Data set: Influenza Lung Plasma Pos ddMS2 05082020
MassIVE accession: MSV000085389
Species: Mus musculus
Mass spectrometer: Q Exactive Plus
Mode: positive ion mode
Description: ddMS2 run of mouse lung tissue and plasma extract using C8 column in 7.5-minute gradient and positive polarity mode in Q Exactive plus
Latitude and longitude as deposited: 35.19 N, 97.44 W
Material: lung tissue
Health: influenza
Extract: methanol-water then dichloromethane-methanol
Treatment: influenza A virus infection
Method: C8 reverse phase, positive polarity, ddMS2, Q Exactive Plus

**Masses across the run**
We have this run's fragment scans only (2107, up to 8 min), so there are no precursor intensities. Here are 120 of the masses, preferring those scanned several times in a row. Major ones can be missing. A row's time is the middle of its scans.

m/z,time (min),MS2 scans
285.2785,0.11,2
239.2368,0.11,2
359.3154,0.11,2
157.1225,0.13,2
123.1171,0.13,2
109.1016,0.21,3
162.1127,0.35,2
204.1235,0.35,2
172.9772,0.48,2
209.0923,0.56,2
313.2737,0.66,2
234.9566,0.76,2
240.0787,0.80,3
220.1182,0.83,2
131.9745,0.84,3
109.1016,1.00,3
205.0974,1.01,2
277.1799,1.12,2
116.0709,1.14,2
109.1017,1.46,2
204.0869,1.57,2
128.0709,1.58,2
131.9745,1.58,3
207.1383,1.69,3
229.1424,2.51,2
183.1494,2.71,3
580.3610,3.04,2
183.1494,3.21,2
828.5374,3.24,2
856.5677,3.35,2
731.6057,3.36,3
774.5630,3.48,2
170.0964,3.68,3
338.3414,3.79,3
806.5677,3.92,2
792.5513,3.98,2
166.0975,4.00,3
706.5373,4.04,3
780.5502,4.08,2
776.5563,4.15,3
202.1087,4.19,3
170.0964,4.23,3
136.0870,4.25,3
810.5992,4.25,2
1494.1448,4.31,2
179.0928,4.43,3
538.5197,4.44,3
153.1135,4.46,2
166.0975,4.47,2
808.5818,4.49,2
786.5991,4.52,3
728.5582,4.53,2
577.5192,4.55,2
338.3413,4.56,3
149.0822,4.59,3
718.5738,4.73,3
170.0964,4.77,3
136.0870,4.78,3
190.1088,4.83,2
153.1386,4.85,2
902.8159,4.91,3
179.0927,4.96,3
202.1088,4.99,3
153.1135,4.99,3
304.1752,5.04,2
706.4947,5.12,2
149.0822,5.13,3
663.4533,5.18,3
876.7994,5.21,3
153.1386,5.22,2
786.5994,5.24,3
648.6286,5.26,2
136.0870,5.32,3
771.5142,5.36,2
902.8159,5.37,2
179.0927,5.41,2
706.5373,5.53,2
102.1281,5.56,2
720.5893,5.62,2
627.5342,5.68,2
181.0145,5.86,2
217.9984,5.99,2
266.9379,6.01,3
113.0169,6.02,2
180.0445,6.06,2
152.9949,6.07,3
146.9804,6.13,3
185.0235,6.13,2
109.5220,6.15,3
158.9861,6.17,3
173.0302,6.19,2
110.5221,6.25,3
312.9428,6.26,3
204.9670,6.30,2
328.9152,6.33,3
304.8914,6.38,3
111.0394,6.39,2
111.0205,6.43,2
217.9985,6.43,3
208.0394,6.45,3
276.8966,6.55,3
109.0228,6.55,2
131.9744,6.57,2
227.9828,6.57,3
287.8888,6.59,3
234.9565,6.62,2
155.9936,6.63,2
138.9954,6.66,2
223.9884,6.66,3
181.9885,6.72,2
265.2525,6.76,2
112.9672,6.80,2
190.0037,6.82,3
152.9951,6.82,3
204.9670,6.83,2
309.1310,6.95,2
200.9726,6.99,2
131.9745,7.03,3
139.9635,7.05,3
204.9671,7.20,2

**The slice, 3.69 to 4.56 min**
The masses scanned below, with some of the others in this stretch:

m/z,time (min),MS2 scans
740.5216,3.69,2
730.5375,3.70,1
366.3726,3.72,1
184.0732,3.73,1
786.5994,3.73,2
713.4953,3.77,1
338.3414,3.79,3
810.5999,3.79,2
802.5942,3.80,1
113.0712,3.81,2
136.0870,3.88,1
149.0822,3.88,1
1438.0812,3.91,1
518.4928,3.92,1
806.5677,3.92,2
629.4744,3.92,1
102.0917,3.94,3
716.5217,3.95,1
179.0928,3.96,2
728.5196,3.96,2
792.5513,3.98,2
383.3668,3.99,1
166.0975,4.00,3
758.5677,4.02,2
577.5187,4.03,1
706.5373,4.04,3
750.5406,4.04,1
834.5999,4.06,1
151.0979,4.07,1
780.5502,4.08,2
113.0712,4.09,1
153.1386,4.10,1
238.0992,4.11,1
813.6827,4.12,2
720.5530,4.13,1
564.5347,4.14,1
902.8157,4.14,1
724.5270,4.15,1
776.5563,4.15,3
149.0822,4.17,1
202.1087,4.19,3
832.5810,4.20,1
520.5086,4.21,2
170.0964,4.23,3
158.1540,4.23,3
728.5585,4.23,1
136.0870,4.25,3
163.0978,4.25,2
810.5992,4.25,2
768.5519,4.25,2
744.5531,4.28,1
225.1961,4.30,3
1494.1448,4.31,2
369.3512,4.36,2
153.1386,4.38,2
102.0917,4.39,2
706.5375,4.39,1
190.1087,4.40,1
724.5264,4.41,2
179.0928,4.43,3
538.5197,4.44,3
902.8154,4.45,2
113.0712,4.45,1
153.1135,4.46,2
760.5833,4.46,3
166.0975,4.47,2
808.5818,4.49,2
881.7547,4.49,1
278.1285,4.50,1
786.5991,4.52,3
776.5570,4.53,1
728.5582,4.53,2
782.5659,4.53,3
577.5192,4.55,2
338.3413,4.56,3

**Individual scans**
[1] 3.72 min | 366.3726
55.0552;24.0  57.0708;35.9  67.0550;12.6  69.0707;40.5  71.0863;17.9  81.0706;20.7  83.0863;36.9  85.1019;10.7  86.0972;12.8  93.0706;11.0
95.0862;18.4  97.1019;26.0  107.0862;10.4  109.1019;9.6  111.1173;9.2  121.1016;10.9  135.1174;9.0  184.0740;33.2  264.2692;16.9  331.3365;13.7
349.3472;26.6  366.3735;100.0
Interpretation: Ion C24H48NO+; neutral C24H47NO, RDBE 2; structure open.
Peak formulas, by exact mass: m/z 366.3735 C24H48NO+ (precursor) | m/z 349.3472 C24H45O+ | m/z 331.3365 C24H43+ | m/z 264.2692 C18H34N+ | m/z 135.1174 C10H15+ | m/z 121.1016 C9H13+ | m/z 111.1173 C8H15+ | m/z 109.1019 C8H13+ | m/z 107.0862 C8H11+ | m/z 97.1019 C7H13+ | m/z 95.0862 C7H11+ | m/z 93.0706 C7H9+ | m/z 86.0972 C5H12N+ | m/z 85.1019 C6H13+ | m/z 83.0863 C6H11+ | m/z 81.0706 C6H9+ | m/z 71.0863 C5H11+ | m/z 69.0707 C5H9+ | m/z 67.0550 C5H7+ | m/z 57.0708 C4H9+ | m/z 55.0552 C4H7+

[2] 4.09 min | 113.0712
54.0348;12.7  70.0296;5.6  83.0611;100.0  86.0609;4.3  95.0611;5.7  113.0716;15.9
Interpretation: Composition C5H9N2O+; not identified further.
Peak formulas, by exact mass: m/z 113.0716 C5H9N2O+ (precursor) | m/z 95.0611 C5H7N2+ | m/z 86.0609 C4H8NO+ | m/z 83.0611 C4H7N2+ | m/z 70.0296 C3H4NO+ | m/z 54.0348 C3H4N+

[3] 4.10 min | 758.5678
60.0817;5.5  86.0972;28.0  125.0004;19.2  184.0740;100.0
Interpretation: phosphatidylcholine; PC 34:2; C42H80NO8P; [M+H]+. Sum composition; the individual chains are not resolved.
Peak formulas, by exact mass: m/z 184.0740 C5H15NO4P+ | m/z 125.0004 C2H6O4P+ | m/z 86.0972 C5H12N+ | m/z 60.0817 C3H10N+

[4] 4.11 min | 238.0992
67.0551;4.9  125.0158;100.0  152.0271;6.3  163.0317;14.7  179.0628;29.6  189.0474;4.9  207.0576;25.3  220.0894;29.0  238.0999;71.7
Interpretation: Putatively Ketamine (C13H16ClNO, [M+H]+): CNC1(c2ccccc2Cl)CCCCC1=O A positional isomer or stereoisomer could give the same spectrum. Class: Benzenoids > Benzene and substituted derivatives.
Peak formulas, by exact mass: m/z 238.0999 C13H17ClNO+ (precursor) | m/z 220.0894 C13H15ClN+ | m/z 207.0576 C12H12ClO+ | m/z 189.0474 C12H10Cl+ | m/z 179.0628 C11H12Cl+ | m/z 163.0317 C10H8Cl+ | m/z 152.0271 C8H7ClN+ | m/z 125.0158 C7H6Cl+ chlorobenzyl | m/z 67.0551 C5H7+

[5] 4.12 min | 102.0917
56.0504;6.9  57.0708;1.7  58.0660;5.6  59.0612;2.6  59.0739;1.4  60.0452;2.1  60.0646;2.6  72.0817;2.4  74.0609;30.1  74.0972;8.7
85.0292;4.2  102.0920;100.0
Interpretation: Composition C5H12NO+; not identified further.
Peak formulas, by exact mass: m/z 102.0920 C5H12NO+ (precursor) | m/z 74.0972 C4H12N+ | m/z 74.0609 C3H8NO+ | m/z 72.0817 C4H10N+ | m/z 60.0452 C2H6NO+ | m/z 58.0660 C3H8N+ | m/z 57.0708 C4H9+ | m/z 56.0504 C3H6N+

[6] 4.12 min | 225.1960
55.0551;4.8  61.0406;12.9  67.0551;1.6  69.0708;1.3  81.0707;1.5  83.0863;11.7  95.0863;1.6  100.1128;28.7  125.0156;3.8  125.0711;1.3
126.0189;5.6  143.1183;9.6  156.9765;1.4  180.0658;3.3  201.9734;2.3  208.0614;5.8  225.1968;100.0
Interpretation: Dicyclohexylurea, O=C(NC1CCCCC1)NC1CCCCC1; C13H24N2O, [M+H]+. No standard was run. Class: Organic carbonic acids and derivatives.
Structure candidates for C13H24N2O [M+H]+, most likely first: Dicyclohexylurea, O=C(NC1CCCCC1)NC1CCCCC1, p=95% | none of these, p=5%
Peak formulas, by exact mass: m/z 225.1968 C13H25N2O+ (precursor) | m/z 143.1183 C7H15N2O+ (piece *NC(=O)NC1CCCCC1) | m/z 125.0711 C6H9N2O+ | m/z 100.1128 C6H14N+ (piece *NC1CCCCC1) | m/z 95.0863 C7H11+ | m/z 83.0863 C6H11+ (piece *C1CCCCC1) | m/z 81.0707 C6H9+ | m/z 69.0708 C5H9+ | m/z 67.0551 C5H7+ | m/z 55.0551 C4H7+

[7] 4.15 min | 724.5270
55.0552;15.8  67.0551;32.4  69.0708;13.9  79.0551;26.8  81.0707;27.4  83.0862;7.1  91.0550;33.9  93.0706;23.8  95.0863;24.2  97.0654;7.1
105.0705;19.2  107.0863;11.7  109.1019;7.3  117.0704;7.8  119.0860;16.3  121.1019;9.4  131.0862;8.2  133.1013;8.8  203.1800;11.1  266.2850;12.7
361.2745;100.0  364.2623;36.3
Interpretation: Composition C41H75NO7P+; not identified further.
Peak formulas, by exact mass: m/z 364.2623 C18H39NO4P+ | m/z 361.2745 C23H37O3+ | m/z 266.2850 C18H36N+ | m/z 203.1800 C15H23+ | m/z 133.1013 C10H13+ | m/z 131.0862 C10H11+ | m/z 121.1019 C9H13+ | m/z 119.0860 C9H11+ | m/z 117.0704 C9H9+ | m/z 109.1019 C8H13+ | m/z 107.0863 C8H11+ | m/z 105.0705 C8H9+ | m/z 97.0654 C6H9O+ | m/z 95.0863 C7H11+ | m/z 93.0706 C7H9+ | m/z 91.0550 C7H7+ | m/z 83.0862 C6H11+ | m/z 81.0707 C6H9+ | m/z 79.0551 C6H7+ | m/z 69.0708 C5H9+ | m/z 67.0551 C5H7+ | m/z 55.0552 C4H7+

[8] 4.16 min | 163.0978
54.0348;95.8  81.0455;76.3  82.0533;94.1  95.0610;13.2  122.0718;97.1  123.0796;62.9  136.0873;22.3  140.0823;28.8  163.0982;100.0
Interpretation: Composition C8H11N4+; not identified further.
Peak formulas, by exact mass: m/z 163.0982 C8H11N4+ (precursor) | m/z 136.0873 C7H10N3+ | m/z 123.0796 C6H9N3+• | m/z 122.0718 C6H8N3+ | m/z 95.0610 C5H7N2+ | m/z 81.0455 C4H5N2+ | m/z 54.0348 C3H4N+

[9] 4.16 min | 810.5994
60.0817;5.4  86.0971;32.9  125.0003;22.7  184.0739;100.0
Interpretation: Fragments are those of a phosphatidylcholine. Mass fits PC 38:4, C46H84NO8P, as [M+H]+. Only the total of carbons and double bonds is known.
Peak formulas, by exact mass: m/z 184.0739 C5H15NO4P+ | m/z 125.0003 C2H6O4P+ | m/z 86.0971 C5H12N+ | m/z 60.0817 C3H10N+

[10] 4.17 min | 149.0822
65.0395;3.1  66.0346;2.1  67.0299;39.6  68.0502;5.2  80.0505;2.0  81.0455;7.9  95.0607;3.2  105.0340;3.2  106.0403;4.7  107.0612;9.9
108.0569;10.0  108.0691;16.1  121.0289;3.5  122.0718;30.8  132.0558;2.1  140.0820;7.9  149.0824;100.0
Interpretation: Composition C7H9N4+; not identified further.
Peak formulas, by exact mass: m/z 149.0824 C7H9N4+ (precursor) | m/z 132.0558 C7H6N3+ | m/z 122.0718 C6H8N3+ | m/z 108.0691 C6H8N2+• | m/z 108.0569 C5H6N3+ | m/z 107.0612 C6H7N2+ | m/z 106.0403 C5H4N3+ | m/z 95.0607 C5H7N2+ | m/z 81.0455 C4H5N2+ | m/z 80.0505 C5H6N+ | m/z 68.0502 C4H6N+ | m/z 67.0299 C3H3N2+ | m/z 66.0346 C4H4N+ | m/z 65.0395 C5H5+

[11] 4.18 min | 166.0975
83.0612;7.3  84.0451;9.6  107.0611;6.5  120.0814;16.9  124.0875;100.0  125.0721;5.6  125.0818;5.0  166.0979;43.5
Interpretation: Likely formula C8H11N3O ([M+H]+, ion C8H12N3O+).
Peak formulas, by exact mass: m/z 166.0979 C8H12N3O+ (precursor) | m/z 125.0721 C6H9N2O+ | m/z 124.0875 C6H10N3+ | m/z 107.0611 C6H7N2+ | m/z 84.0451 C4H6NO+ | m/z 83.0612 C4H7N2+

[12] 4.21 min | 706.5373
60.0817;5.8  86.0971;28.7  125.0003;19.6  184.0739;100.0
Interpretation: Lipid: PC 30:0 (C38H76NO8P, [M+H]+). Only the total of carbons and double bonds is known.
Peak formulas, by exact mass: m/z 184.0739 C5H15NO4P+ | m/z 125.0003 C2H6O4P+ | m/z 86.0971 C5H12N+ | m/z 60.0817 C3H10N+

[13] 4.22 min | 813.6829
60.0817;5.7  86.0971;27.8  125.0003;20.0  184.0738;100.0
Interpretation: Fragments are those of a sphingomyelin. Mass fits SM 42:2;O2, C47H93N2O6P, as [M+H]+. Sum composition; the individual chains are not resolved.
Peak formulas, by exact mass: m/z 184.0738 C5H15NO4P+ | m/z 125.0003 C2H6O4P+ | m/z 86.0971 C5H12N+ | m/z 60.0817 C3H10N+

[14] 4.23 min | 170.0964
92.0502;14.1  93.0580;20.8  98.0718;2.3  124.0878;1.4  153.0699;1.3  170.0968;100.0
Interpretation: Composition C12H12N+; not identified further. Class: Benzene and substituted derivatives.
Peak formulas, by exact mass: m/z 170.0968 C12H12N+ (precursor) | m/z 153.0699 C12H9+ | m/z 93.0580 C6H7N+• | m/z 92.0502 C6H6N+

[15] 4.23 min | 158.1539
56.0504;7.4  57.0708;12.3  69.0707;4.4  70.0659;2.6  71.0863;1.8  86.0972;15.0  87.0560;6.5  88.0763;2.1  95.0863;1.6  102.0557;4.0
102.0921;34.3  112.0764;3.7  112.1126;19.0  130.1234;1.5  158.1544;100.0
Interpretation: Likely formula C9H19NO ([M+H]+, ion C9H20NO+).
Peak formulas, by exact mass: m/z 158.1544 C9H20NO+ (precursor) | m/z 130.1234 C7H16NO+ | m/z 112.1126 C7H14N+ | m/z 102.0921 C5H12NO+ | m/z 95.0863 C7H11+ | m/z 88.0763 C4H10NO+ | m/z 86.0972 C5H12N+ | m/z 71.0863 C5H11+ | m/z 70.0659 C4H8N+ | m/z 69.0707 C5H9+ | m/z 57.0708 C4H9+ | m/z 56.0504 C3H6N+

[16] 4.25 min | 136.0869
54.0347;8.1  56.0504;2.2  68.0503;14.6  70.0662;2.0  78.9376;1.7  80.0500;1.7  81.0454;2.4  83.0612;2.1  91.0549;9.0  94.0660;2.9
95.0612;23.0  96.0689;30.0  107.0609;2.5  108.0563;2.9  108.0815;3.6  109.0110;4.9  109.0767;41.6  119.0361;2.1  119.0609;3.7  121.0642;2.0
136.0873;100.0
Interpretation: Composition C7H10N3+; not identified further.
Peak formulas, by exact mass: m/z 136.0873 C7H10N3+ (precursor) | m/z 119.0609 C7H7N2+ | m/z 109.0767 C6H9N2+ | m/z 108.0563 C5H6N3+ | m/z 107.0609 C6H7N2+ | m/z 95.0612 C5H7N2+ | m/z 94.0660 C6H8N+ | m/z 83.0612 C4H7N2+ | m/z 81.0454 C4H5N2+ | m/z 80.0500 C5H6N+ | m/z 70.0662 C4H8N+ | m/z 68.0503 C4H6N+ | m/z 56.0504 C3H6N+ | m/z 54.0347 C3H4N+

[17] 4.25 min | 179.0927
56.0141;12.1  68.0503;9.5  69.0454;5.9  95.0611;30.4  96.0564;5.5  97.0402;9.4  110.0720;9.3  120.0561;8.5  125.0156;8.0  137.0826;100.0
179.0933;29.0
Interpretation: Composition C8H11N4O+; not identified further. Class: Azoles.
Peak formulas, by exact mass: m/z 179.0933 C8H11N4O+ (precursor) | m/z 137.0826 C6H9N4+ | m/z 120.0561 C6H6N3+ | m/z 110.0720 C5H8N3+ | m/z 97.0402 C4H5N2O+ | m/z 96.0564 C4H6N3+ | m/z 95.0611 C5H7N2+ | m/z 69.0454 C3H5N2+ | m/z 68.0503 C4H6N+ | m/z 56.0141 C2H2NO+

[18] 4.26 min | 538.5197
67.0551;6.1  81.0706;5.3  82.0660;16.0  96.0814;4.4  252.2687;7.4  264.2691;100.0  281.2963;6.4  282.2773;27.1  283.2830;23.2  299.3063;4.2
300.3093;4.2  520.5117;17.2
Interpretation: Tentative: Cer 18:1;O2/16:0 (C34H67NO3, [M+H]+). Double-bond positions are not determined.
Peak formulas, by exact mass: m/z 264.2691 C18H34N+ | m/z 82.0660 C5H8N+ | m/z 81.0706 C6H9+ | m/z 67.0551 C5H7+

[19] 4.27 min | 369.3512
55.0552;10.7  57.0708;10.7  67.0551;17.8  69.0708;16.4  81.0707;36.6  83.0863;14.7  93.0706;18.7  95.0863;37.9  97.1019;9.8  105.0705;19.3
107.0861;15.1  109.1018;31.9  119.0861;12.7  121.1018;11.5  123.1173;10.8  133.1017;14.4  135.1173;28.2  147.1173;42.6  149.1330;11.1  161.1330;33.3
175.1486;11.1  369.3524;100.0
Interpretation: Composition C27H45+; not identified further. Class: Steroids and steroid derivatives.
Peak formulas, by exact mass: m/z 369.3524 C27H45+ (precursor) | m/z 175.1486 C13H19+ | m/z 161.1330 C12H17+ | m/z 149.1330 C11H17+ | m/z 147.1173 C11H15+ | m/z 135.1173 C10H15+ | m/z 133.1017 C10H13+ | m/z 123.1173 C9H15+ | m/z 121.1018 C9H13+ | m/z 119.0861 C9H11+ | m/z 109.1018 C8H13+ | m/z 107.0861 C8H11+ | m/z 105.0705 C8H9+ | m/z 97.1019 C7H13+ | m/z 95.0863 C7H11+ | m/z 93.0706 C7H9+ | m/z 83.0863 C6H11+ | m/z 81.0707 C6H9+ | m/z 69.0708 C5H9+ | m/z 67.0551 C5H7+ | m/z 57.0708 C4H9+ | m/z 55.0552 C4H7+

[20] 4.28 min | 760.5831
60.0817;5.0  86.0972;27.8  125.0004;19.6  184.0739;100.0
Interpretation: Lipid: PC 34:1 (C42H82NO8P, [M+H]+). Sum composition; the individual chains are not resolved.
Peak formulas, by exact mass: m/z 184.0739 C5H15NO4P+ | m/z 125.0004 C2H6O4P+ | m/z 86.0972 C5H12N+ | m/z 60.0817 C3H10N+

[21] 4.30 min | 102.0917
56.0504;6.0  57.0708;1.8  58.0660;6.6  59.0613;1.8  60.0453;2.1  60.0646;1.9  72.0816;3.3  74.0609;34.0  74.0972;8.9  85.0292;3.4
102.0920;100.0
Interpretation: Composition C5H12NO+; not identified further. Class: Carboxylic acids and derivatives.
Peak formulas, by exact mass: m/z 102.0920 C5H12NO+ (precursor) | m/z 74.0972 C4H12N+ | m/z 74.0609 C3H8NO+ | m/z 72.0816 C4H10N+ | m/z 60.0453 C2H6NO+ | m/z 58.0660 C3H8N+ | m/z 57.0708 C4H9+ | m/z 56.0504 C3H6N+

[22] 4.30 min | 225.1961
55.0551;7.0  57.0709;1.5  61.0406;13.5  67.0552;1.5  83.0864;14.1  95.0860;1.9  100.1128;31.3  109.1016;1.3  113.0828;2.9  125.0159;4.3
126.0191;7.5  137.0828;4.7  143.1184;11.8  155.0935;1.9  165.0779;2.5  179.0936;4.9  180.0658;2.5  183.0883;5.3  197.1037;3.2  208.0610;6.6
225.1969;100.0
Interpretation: Dicyclohexylurea, O=C(NC1CCCCC1)NC1CCCCC1; C13H24N2O, [M+H]+. No standard was run. Class: Organic carbonic acids and derivatives.
Structure candidates for C13H24N2O [M+H]+, most likely first: Dicyclohexylurea, O=C(NC1CCCCC1)NC1CCCCC1, p=97% | none of these, p=3%
Peak formulas, by exact mass: m/z 225.1969 C13H25N2O+ (precursor) | m/z 143.1184 C7H15N2O+ (piece *NC(=O)NC1CCCCC1) | m/z 109.1016 C8H13+ | m/z 100.1128 C6H14N+ (piece *NC1CCCCC1) | m/z 95.0860 C7H11+ | m/z 83.0864 C6H11+ (piece *C1CCCCC1) | m/z 67.0552 C5H7+ | m/z 57.0709 C4H9+ | m/z 55.0551 C4H7+

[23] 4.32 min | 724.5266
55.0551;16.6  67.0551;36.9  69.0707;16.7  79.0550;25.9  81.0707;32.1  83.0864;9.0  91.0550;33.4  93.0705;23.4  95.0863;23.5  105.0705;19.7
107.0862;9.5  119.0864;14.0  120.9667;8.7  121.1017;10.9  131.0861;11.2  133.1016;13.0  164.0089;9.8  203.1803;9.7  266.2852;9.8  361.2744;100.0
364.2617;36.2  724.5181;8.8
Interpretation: Lipid PE O-36:5 (C41H74NO7P, [M+H]+); chains and positions are not fixed.
Peak formulas, by exact mass: m/z 364.2617 C18H39NO4P+ | m/z 361.2744 C23H37O3+ | m/z 266.2852 C18H36N+ | m/z 203.1803 C15H23+ | m/z 133.1016 C10H13+ | m/z 131.0861 C10H11+ | m/z 121.1017 C9H13+ | m/z 119.0864 C9H11+ | m/z 107.0862 C8H11+ | m/z 105.0705 C8H9+ | m/z 95.0863 C7H11+ | m/z 93.0705 C7H9+ | m/z 91.0550 C7H7+ | m/z 83.0864 C6H11+ | m/z 81.0707 C6H9+ | m/z 79.0550 C6H7+ | m/z 69.0707 C5H9+ | m/z 67.0551 C5H7+ | m/z 55.0551 C4H7+

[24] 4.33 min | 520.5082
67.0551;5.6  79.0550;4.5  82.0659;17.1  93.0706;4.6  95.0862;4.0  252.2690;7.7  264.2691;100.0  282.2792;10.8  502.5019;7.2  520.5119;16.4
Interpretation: The fragments point to ceramide: Cer 18:1;O2/16:0, C34H67NO3, [M+H-H2O]+. Double-bond positions are not determined.
Peak formulas, by exact mass: m/z 520.5119 C34H66NO2+ (precursor) | m/z 502.5019 C34H64NO+ | m/z 264.2691 C18H34N+ | m/z 252.2690 C17H34N+ | m/z 95.0862 C7H11+ | m/z 93.0706 C7H9+ | m/z 82.0659 C5H8N+ | m/z 79.0550 C6H7+ | m/z 67.0551 C5H7+

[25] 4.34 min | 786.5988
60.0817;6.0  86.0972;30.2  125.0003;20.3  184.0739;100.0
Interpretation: phosphatidylcholine; PC 36:2; C44H84NO8P; [M+H]+. Sum composition; the individual chains are not resolved.
Peak formulas, by exact mass: m/z 184.0739 C5H15NO4P+ | m/z 125.0003 C2H6O4P+ | m/z 86.0972 C5H12N+ | m/z 60.0817 C3H10N+

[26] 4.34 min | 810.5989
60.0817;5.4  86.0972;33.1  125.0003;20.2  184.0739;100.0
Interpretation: Likely formula C46H84NO8P ([M+H]+, ion C46H85NO8P+). Class: Glycerophospholipids.
Peak formulas, by exact mass: m/z 184.0739 C5H15NO4P+ | m/z 125.0003 C2H6O4P+ | m/z 86.0972 C5H12N+ | m/z 60.0817 C3H10N+

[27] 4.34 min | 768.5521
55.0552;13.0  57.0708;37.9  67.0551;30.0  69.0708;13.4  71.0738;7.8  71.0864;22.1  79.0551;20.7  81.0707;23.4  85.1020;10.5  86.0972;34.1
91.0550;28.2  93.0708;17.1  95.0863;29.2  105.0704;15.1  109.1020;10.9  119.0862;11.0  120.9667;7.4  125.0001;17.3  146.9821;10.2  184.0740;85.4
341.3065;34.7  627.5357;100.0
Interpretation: Composition C43H79NO8P+; not identified further. Class: Glycerophospholipids.
Peak formulas, by exact mass: m/z 627.5357 C41H71O4+ | m/z 341.3065 C21H41O3+ | m/z 184.0740 C5H15NO4P+ | m/z 125.0001 C2H6O4P+ | m/z 119.0862 C9H11+ | m/z 109.1020 C8H13+ | m/z 105.0704 C8H9+ | m/z 95.0863 C7H11+ | m/z 93.0708 C7H9+ | m/z 91.0550 C7H7+ | m/z 86.0972 C5H12N+ | m/z 85.1020 C6H13+ | m/z 81.0707 C6H9+ | m/z 79.0551 C6H7+ | m/z 71.0864 C5H11+ | m/z 69.0708 C5H9+ | m/z 67.0551 C5H7+ | m/z 57.0708 C4H9+ | m/z 55.0552 C4H7+

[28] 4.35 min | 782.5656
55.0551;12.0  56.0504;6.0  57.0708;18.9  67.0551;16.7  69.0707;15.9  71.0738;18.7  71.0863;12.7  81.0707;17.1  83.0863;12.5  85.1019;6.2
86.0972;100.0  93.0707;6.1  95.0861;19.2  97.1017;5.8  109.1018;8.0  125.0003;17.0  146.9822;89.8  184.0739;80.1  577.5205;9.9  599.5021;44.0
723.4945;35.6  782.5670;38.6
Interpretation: Best ion formula, uncertain: C42H82NNaO8P+. Class: Glycerophospholipids.
Peak formulas, by exact mass: m/z 782.5670 C42H82NNaO8P+ (precursor) | m/z 599.5021 C37H68NaO4+ | m/z 146.9822 C2H5NaO4P+ | m/z 109.1018 C8H13+ | m/z 97.1017 C7H13+ | m/z 95.0861 C7H11+ | m/z 93.0707 C7H9+ | m/z 86.0972 C5H12N+ | m/z 85.1019 C6H13+ | m/z 83.0863 C6H11+ | m/z 81.0707 C6H9+ | m/z 71.0863 C5H11+ | m/z 69.0707 C5H9+ | m/z 67.0551 C5H7+ | m/z 57.0708 C4H9+ | m/z 56.0504 C3H6N+ | m/z 55.0551 C4H7+

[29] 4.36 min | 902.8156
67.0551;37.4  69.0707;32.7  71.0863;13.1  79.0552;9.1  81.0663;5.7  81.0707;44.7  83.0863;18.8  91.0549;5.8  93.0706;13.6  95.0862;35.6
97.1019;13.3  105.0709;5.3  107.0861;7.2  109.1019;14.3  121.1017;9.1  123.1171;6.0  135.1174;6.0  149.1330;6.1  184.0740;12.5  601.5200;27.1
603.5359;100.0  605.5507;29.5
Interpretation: Lipid: TG 54:3 (C57H104O6, [M+NH4]+).
Peak formulas, by exact mass: m/z 603.5359 C39H71O4+ | m/z 601.5200 C39H69O4+ | m/z 149.1330 C11H17+ | m/z 135.1174 C10H15+ | m/z 123.1171 C9H15+ | m/z 121.1017 C9H13+ | m/z 109.1019 C8H13+ | m/z 107.0861 C8H11+ | m/z 105.0709 C8H9+ | m/z 97.1019 C7H13+ | m/z 95.0862 C7H11+ | m/z 93.0706 C7H9+ | m/z 91.0549 C7H7+ | m/z 83.0863 C6H11+ | m/z 81.0707 C6H9+ | m/z 79.0552 C6H7+ | m/z 71.0863 C5H11+ | m/z 69.0707 C5H9+ | m/z 67.0551 C5H7+

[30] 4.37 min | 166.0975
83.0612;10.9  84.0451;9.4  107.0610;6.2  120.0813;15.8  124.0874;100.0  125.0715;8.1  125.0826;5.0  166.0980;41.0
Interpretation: Likely formula C8H11N3O ([M+H]+, ion C8H12N3O+).
Peak formulas, by exact mass: m/z 166.0980 C8H12N3O+ (precursor) | m/z 125.0715 C6H9N2O+ | m/z 124.0874 C6H10N3+ | m/z 107.0610 C6H7N2+ | m/z 84.0451 C4H6NO+ | m/z 83.0612 C4H7N2+

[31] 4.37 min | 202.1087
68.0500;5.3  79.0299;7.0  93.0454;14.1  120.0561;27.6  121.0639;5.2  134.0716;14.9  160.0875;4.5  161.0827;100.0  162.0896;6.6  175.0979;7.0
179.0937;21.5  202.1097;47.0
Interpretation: Composition C10H12N5+; not identified further.
Peak formulas, by exact mass: m/z 202.1097 C10H12N5+ (precursor) | m/z 175.0979 C9H11N4+ | m/z 161.0827 C8H9N4+ | m/z 160.0875 C9H10N3+ | m/z 134.0716 C7H8N3+ | m/z 120.0561 C6H6N3+ | m/z 93.0454 C5H5N2+ | m/z 79.0299 C4H3N2+ | m/z 68.0500 C4H6N+

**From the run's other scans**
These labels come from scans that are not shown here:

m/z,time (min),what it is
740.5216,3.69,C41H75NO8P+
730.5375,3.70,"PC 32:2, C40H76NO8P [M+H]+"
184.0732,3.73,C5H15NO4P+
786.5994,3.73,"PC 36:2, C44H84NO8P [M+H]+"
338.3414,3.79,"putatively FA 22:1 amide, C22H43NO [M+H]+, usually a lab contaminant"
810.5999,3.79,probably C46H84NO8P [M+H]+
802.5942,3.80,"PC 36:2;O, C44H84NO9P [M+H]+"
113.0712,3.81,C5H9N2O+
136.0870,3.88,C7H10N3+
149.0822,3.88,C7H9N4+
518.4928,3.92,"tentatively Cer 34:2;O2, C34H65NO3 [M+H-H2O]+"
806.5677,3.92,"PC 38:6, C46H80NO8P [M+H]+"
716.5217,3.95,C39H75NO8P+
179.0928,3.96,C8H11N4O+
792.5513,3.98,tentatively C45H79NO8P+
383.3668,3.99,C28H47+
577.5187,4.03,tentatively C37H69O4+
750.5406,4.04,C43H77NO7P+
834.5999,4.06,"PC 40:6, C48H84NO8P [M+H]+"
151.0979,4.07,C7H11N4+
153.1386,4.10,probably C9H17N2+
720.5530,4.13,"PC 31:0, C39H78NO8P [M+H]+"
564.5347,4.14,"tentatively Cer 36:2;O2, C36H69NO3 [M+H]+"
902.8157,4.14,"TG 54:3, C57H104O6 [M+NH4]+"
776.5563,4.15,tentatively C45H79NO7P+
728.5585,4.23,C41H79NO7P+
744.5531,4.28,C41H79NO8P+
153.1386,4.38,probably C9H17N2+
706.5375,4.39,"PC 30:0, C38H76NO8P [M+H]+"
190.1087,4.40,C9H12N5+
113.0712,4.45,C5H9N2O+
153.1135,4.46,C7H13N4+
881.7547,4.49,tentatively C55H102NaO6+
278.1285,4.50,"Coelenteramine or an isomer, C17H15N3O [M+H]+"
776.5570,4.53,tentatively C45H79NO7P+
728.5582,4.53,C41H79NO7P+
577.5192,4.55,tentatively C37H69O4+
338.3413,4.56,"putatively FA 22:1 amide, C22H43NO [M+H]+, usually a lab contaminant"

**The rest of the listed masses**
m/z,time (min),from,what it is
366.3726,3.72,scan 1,C24H48NO+
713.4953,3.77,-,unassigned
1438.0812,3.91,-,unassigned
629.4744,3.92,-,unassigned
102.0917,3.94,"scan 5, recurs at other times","C5H12NO+ (perhaps background, or a peak's tail)"
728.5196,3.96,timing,probably [M+Na]+ of the molecule that gives 706.5373 (PC 30:0)
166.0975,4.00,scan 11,probably C8H11N3O [M+H]+
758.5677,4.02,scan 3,"PC 34:2, C42H80NO8P [M+H]+"
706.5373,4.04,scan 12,"PC 30:0, C38H76NO8P [M+H]+"
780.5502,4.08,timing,probably [M+Na]+ of the molecule that gives 758.5677 (PC 34:2)
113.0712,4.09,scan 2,C5H9N2O+
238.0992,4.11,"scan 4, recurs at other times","putatively Ketamine, C13H16ClNO [M+H]+ (perhaps background, or a peak's tail)"
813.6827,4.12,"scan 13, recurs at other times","SM 42:2;O2, C47H93N2O6P [M+H]+ (perhaps background, or a peak's tail)"
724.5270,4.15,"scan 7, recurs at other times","C41H75NO7P+ (perhaps background, or a peak's tail)"
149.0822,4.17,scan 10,C7H9N4+
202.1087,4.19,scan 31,C10H12N5+
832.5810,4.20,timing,probably [M+Na]+ of the molecule that gives 810.5992 (PC 38:4)
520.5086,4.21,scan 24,"Cer 18:1;O2/16:0, C34H67NO3 [M+H-H2O]+"
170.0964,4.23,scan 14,C12H12N+
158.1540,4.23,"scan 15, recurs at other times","probably C9H19NO [M+H]+ (perhaps background, or a peak's tail)"
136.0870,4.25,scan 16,C7H10N3+
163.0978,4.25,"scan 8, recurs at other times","C8H11N4+ (perhaps background, or a peak's tail)"
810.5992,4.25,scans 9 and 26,"PC 38:4, C46H84NO8P [M+H]+"
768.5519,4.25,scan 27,C43H79NO8P+
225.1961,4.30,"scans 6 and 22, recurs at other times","Dicyclohexylurea, C13H24N2O [M+H]+, usually a lab contaminant (perhaps background, or a peak's tail)"
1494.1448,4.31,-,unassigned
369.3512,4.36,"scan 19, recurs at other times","C27H45+ (perhaps background, or a peak's tail)"
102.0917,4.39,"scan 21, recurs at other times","C5H12NO+ (perhaps background, or a peak's tail)"
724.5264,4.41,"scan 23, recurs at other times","PE O-36:5, C41H74NO7P [M+H]+ (perhaps background, or a peak's tail)"
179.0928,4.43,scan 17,C8H11N4O+
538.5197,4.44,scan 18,"tentatively Cer 18:1;O2/16:0 or an isomer, C34H67NO3 [M+H]+"
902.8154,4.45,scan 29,"TG 54:3, C57H104O6 [M+NH4]+"
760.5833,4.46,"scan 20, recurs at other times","PC 34:1, C42H82NO8P [M+H]+ (perhaps background, or a peak's tail)"
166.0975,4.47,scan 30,probably C8H11N3O [M+H]+
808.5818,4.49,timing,probably [M+Na]+ of the molecule that gives 786.5991 (PC 36:2)
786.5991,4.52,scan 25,"PC 36:2, C44H84NO8P [M+H]+"
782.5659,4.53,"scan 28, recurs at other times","tentatively C42H82NNaO8P+ (perhaps background, or a peak's tail)"

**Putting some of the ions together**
- At 4.02 min, 2 masses probably come from one molecule, PC 34:2 (C42H80NO8P): 758.5677 [M+H]+ and 780.5502 [M+Na]+.
- At 4.04 min, 2 masses probably come from one molecule, PC 30:0 (C38H76NO8P): 706.5373 [M+H]+ and 728.5196 [M+Na]+.
- At 4.25 min, 2 masses probably come from one molecule, PC 38:4 (C46H84NO8P): 810.5992 [M+H]+ and 832.5810 [M+Na]+.
- At 4.52 min, 2 masses probably come from one molecule, PC 36:2 (C44H84NO8P): 786.5991 [M+H]+ and 808.5818 [M+Na]+.